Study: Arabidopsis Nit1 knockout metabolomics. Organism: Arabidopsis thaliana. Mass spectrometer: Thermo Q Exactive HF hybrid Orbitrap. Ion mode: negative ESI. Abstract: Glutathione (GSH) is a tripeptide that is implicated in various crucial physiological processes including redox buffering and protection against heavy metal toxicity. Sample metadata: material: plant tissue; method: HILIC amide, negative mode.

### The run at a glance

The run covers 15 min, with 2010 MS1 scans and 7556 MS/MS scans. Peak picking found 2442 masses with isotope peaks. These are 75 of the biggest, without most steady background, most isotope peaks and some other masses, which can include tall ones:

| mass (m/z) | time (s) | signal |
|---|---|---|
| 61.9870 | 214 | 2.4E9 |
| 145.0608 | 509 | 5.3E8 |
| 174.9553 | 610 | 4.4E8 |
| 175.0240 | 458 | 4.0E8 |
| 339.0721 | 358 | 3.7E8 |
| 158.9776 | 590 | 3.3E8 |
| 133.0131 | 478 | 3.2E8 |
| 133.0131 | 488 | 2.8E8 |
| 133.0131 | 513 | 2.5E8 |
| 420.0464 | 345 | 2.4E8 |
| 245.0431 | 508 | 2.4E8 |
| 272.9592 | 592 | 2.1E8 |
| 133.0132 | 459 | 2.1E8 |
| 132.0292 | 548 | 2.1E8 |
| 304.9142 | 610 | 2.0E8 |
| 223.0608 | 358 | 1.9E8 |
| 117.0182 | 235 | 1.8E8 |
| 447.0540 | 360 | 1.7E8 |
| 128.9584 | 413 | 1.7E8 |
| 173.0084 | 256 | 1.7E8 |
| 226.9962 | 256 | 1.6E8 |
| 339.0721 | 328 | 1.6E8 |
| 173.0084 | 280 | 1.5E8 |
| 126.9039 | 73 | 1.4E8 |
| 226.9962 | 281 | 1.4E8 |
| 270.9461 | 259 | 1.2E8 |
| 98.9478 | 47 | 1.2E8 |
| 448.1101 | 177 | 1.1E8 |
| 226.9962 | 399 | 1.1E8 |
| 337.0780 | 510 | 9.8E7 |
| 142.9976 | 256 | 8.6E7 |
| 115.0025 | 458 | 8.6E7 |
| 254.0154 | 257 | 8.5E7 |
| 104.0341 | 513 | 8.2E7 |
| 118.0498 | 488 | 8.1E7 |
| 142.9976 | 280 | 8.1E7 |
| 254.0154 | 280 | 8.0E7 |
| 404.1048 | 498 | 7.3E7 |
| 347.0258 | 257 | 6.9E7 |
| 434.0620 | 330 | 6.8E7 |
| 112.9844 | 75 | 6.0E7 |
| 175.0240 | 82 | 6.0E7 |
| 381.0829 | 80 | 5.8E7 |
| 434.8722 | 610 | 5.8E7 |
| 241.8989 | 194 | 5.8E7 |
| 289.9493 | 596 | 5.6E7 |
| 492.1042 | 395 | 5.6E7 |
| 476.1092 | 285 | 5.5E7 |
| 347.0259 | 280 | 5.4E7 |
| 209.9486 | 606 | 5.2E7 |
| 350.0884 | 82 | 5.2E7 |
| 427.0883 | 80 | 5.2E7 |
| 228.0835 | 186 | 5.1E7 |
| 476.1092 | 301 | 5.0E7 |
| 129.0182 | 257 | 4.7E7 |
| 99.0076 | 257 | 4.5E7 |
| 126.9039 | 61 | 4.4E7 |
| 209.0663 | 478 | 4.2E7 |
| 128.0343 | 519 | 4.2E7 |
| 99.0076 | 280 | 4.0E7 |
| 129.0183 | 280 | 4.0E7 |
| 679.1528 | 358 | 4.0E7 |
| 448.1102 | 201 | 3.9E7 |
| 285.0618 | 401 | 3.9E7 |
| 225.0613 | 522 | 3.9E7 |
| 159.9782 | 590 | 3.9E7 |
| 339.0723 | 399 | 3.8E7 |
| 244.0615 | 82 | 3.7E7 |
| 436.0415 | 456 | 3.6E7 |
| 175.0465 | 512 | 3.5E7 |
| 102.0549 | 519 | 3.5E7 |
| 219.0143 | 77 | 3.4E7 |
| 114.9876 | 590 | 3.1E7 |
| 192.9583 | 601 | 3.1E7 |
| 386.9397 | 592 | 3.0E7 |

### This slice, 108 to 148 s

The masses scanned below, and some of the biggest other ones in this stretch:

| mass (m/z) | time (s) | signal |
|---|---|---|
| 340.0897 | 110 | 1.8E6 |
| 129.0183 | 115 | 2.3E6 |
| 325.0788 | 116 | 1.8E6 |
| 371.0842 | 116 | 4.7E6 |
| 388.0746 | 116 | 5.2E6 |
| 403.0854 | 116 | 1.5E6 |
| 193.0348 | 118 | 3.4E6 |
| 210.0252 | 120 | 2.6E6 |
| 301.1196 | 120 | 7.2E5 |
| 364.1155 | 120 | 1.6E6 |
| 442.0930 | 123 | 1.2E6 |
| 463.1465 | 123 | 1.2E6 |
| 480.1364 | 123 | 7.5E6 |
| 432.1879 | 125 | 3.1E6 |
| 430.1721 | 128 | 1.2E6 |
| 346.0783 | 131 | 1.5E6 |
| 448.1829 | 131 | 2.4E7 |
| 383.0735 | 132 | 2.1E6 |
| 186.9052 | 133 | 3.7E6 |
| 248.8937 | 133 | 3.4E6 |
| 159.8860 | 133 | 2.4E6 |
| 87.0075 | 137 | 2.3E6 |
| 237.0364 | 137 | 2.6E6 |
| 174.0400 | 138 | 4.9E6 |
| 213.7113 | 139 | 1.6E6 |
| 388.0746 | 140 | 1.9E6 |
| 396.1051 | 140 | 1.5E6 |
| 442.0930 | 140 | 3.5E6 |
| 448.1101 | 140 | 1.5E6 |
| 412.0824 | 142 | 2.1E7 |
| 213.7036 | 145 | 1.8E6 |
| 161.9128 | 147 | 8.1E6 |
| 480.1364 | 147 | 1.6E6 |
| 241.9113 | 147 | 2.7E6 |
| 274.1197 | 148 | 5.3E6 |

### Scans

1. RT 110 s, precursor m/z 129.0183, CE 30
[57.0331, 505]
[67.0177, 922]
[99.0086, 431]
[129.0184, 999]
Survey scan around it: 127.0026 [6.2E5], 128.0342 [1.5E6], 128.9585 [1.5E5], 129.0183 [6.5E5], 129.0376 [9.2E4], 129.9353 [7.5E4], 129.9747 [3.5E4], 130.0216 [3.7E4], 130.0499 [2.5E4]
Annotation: The ion is C5H5O4-.
Peak assignments: 57.0331 = C3H5O- (loss of C2O3) | 67.0177 = C4H3O- (loss of CH2O3) | 99.0086 = C4H3O3- (loss of CH2O) | 129.0184 = C5H5O4- (precursor)

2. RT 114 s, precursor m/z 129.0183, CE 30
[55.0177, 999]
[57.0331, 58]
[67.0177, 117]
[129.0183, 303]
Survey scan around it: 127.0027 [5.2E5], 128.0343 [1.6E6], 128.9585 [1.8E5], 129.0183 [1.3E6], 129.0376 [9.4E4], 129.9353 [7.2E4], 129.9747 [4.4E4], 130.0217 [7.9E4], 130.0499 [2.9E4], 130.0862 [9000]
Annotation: The ion is C5H5O4-.
Peak assignments: 55.0177 = C3H3O- (loss of C2H2O3) | 57.0331 = C3H5O- (loss of C2O3) | 67.0177 = C4H3O- (loss of CH2O3) | 129.0183 = C5H5O4- (precursor)

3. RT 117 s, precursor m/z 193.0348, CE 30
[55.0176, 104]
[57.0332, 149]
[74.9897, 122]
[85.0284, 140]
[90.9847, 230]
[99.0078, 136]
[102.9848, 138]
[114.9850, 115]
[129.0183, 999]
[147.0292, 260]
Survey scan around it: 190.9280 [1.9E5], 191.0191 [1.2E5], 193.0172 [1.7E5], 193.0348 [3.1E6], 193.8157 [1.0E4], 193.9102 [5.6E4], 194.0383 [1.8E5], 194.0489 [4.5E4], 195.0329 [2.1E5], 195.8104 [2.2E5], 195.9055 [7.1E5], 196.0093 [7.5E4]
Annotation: The ion is C6H9O7-.
Peak assignments: 55.0176 = C3H3O- | 57.0332 = C3H5O- | 85.0284 = C4H5O2- | 99.0078 = C4H3O3- (loss of C2H6O4) | 129.0183 = C5H5O4- (loss of CH2O2 + H2O) | 147.0292 = C5H7O5- (loss of CH2O2)

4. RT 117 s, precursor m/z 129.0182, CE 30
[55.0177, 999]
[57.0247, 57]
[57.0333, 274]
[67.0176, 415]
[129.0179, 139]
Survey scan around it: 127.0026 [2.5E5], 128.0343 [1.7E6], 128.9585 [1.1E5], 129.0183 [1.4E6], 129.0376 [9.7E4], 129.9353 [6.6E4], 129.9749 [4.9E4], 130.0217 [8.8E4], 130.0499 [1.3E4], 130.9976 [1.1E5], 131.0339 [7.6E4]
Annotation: The ion is C5H5O4-.
Peak assignments: 55.0177 = C3H3O- (loss of C2H2O3) | 57.0333 = C3H5O- (loss of C2O3) | 67.0176 = C4H3O- (loss of CH2O3) | 129.0179 = C5H5O4- (precursor)

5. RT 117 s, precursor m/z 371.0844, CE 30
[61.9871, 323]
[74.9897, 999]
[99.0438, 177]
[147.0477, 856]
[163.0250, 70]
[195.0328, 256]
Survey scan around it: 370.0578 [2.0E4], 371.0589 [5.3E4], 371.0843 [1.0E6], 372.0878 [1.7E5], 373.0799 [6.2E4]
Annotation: Tentative composition C13H23O8S2-.
Peak assignments: 74.9897 = C2H3OS- | 99.0438 = C5H7O2- | 147.0477 = C6H11O2S- | 195.0328 = C6H11O5S-

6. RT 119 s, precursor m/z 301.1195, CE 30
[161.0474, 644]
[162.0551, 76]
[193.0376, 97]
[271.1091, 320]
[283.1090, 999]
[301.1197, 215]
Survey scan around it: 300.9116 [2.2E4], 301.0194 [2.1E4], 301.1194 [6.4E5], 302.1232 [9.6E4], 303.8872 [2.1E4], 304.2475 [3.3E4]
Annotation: Tentative composition C16H17N2O4-.
Peak assignments: 162.0551 = C9H8NO2- | 271.1091 = C15H15N2O3- (loss of CH2O) | 283.1090 = C16H15N2O3- (loss of H2O) | 301.1197 = C16H17N2O4- (precursor)

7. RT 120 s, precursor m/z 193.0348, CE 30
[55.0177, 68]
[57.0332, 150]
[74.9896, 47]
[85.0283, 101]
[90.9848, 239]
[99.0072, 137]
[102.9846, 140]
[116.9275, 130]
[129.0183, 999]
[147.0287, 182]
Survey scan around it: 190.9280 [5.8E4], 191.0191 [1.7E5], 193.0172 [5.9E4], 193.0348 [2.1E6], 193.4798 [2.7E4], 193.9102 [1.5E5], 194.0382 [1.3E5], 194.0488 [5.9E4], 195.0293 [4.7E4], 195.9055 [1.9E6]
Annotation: The ion is C6H9O7-.
Peak assignments: 55.0177 = C3H3O- | 57.0332 = C3H5O- | 85.0283 = C4H5O2- | 99.0072 = C4H3O3- (loss of C2H6O4) | 129.0183 = C5H5O4- (loss of CH2O2 + H2O) | 147.0287 = C5H7O5- (loss of CH2O2)

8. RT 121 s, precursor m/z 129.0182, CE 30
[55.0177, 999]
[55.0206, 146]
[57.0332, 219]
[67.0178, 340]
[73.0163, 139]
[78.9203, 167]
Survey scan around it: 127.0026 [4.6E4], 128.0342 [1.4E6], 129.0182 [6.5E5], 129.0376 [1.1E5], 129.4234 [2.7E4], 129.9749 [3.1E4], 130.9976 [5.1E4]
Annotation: The ion is C5H5O4-.
Peak assignments: 55.0177 = C3H3O- (loss of C2H2O3) | 57.0332 = C3H5O- (loss of C2O3) | 67.0178 = C4H3O- (loss of CH2O3)

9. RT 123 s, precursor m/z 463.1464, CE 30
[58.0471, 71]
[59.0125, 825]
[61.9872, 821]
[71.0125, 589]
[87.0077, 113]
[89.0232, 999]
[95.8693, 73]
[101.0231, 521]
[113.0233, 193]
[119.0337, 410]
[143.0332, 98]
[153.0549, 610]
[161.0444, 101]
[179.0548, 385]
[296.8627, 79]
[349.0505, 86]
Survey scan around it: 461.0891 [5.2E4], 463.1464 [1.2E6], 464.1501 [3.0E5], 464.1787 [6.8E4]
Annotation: The ion is C19H27O13-.
Peak assignments: 59.0125 = C2H3O2- | 71.0125 = C3H3O2- | 87.0077 = C3H3O3- | 89.0232 = C3H5O3- | 101.0231 = C4H5O3- | 113.0233 = C5H5O3- | 119.0337 = C4H7O4- | 143.0332 = C6H7O4- | 153.0549 = C8H9O3- | 161.0444 = C6H9O5- | 179.0548 = C6H11O6- | 349.0505 = C16H13O9-

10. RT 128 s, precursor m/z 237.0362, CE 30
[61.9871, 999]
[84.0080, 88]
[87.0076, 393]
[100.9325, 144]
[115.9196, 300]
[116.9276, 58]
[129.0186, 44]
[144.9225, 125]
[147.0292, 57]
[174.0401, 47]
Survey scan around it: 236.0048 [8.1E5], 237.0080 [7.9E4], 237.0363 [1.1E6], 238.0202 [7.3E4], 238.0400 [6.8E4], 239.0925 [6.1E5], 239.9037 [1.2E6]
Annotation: The ion is C6H9N2O8-.
Peak assignments: 84.0080 = C3H2NO2- | 87.0076 = C3H3O3- | 129.0186 = C5H5O4- | 147.0292 = C5H7O5- (loss of CH2N2O3)

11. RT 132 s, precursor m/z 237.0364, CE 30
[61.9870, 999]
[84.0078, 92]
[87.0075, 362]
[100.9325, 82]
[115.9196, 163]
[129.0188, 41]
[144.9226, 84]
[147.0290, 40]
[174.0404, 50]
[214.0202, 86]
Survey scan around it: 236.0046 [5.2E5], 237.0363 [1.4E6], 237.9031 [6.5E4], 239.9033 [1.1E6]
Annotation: The ion is C6H9N2O8-.
Peak assignments: 84.0078 = C3H2NO2- | 87.0075 = C3H3O3- | 129.0188 = C5H5O4- | 147.0290 = C5H7O5- (loss of CH2N2O3)

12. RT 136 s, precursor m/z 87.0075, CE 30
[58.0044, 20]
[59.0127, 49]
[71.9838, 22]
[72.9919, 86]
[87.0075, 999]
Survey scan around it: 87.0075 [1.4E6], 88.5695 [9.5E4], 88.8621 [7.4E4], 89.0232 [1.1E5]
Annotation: Likely formula C3H4O3 ([M-H]-, ion C3H3O3-).
Peak assignments: 59.0127 = C2H3O2- (loss of CO) | 72.9919 = C2HO3- (loss of CH2) | 87.0075 = C3H3O3- (precursor)
Ranked candidates for C3H4O3 [M-H]-: Glycidic acid, O=C(O)C1CO1, p=0.17 | 2,3-dihydroxycyclopropan-1-one, O=C1C(O)C1O, p=0.06 | hydroxypyruvaldehyde, O=CC(=O)CO, p=0.03 | other, p=0.74

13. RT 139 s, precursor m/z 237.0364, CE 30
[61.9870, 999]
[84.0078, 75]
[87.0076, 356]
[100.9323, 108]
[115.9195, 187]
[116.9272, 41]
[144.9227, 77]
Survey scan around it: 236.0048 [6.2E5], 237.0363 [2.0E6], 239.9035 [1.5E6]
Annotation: The ion is C6H9N2O8-. Class: Organooxygen compounds.
Peak assignments: 84.0078 = C3H2NO2- | 87.0076 = C3H3O3-

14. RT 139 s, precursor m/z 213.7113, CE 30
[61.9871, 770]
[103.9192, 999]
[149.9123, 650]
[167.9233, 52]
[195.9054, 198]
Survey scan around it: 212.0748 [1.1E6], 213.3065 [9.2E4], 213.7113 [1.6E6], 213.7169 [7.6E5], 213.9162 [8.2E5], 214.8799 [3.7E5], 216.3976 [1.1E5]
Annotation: Reads as inorganic or metal-containing ion. The spectrum may be mixed.

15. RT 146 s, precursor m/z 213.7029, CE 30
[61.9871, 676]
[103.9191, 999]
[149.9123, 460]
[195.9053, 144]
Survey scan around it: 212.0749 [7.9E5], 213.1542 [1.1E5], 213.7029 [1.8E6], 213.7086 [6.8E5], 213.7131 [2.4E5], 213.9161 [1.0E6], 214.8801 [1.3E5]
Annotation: Reads as inorganic or metal-containing ion. The spectrum may be mixed.

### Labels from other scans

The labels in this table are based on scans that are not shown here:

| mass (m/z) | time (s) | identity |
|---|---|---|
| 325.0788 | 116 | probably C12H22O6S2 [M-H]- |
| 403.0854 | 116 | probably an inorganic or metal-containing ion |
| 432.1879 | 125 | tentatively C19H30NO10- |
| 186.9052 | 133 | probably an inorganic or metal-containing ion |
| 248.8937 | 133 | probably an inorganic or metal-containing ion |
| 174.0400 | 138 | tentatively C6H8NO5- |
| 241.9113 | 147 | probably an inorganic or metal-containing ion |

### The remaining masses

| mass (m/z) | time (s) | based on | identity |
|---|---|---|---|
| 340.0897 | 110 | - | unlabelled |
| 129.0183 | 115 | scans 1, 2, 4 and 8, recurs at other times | C5H5O4- (perhaps background, or a peak's tail) |
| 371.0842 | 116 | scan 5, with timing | probably [M+HCOO]- of the molecule that gives 325.0788 (C12H22O6S2) |
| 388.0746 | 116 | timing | probably [M+NO3]- of the molecule that gives 325.0788 (C12H22O6S2) |
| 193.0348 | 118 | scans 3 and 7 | C6H9O7- |
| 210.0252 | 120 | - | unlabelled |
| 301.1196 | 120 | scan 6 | tentatively C16H17N2O4- |
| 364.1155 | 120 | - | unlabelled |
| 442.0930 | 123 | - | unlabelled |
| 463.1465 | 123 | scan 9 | C19H27O13- |
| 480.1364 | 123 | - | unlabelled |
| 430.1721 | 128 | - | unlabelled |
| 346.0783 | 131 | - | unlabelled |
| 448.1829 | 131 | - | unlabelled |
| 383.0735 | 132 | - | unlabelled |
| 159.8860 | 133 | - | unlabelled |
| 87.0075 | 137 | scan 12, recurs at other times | probably C3H4O3 [M-H]- (perhaps background, or a peak's tail) |
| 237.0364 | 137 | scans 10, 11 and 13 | C6H9N2O8- |
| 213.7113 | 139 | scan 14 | probably an inorganic or metal-containing ion |
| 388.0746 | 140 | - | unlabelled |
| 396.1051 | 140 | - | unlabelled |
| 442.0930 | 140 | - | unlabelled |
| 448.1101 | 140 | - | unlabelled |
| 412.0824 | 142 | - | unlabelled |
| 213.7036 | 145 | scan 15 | probably an inorganic or metal-containing ion |
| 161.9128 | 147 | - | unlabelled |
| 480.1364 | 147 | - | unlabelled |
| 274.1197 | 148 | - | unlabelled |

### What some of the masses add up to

- At 116 s, 3 masses probably come from one molecule, C12H22O6S2: 325.0788 [M-H]-, 371.0842 [M+HCOO]- and 388.0746 [M+NO3]-.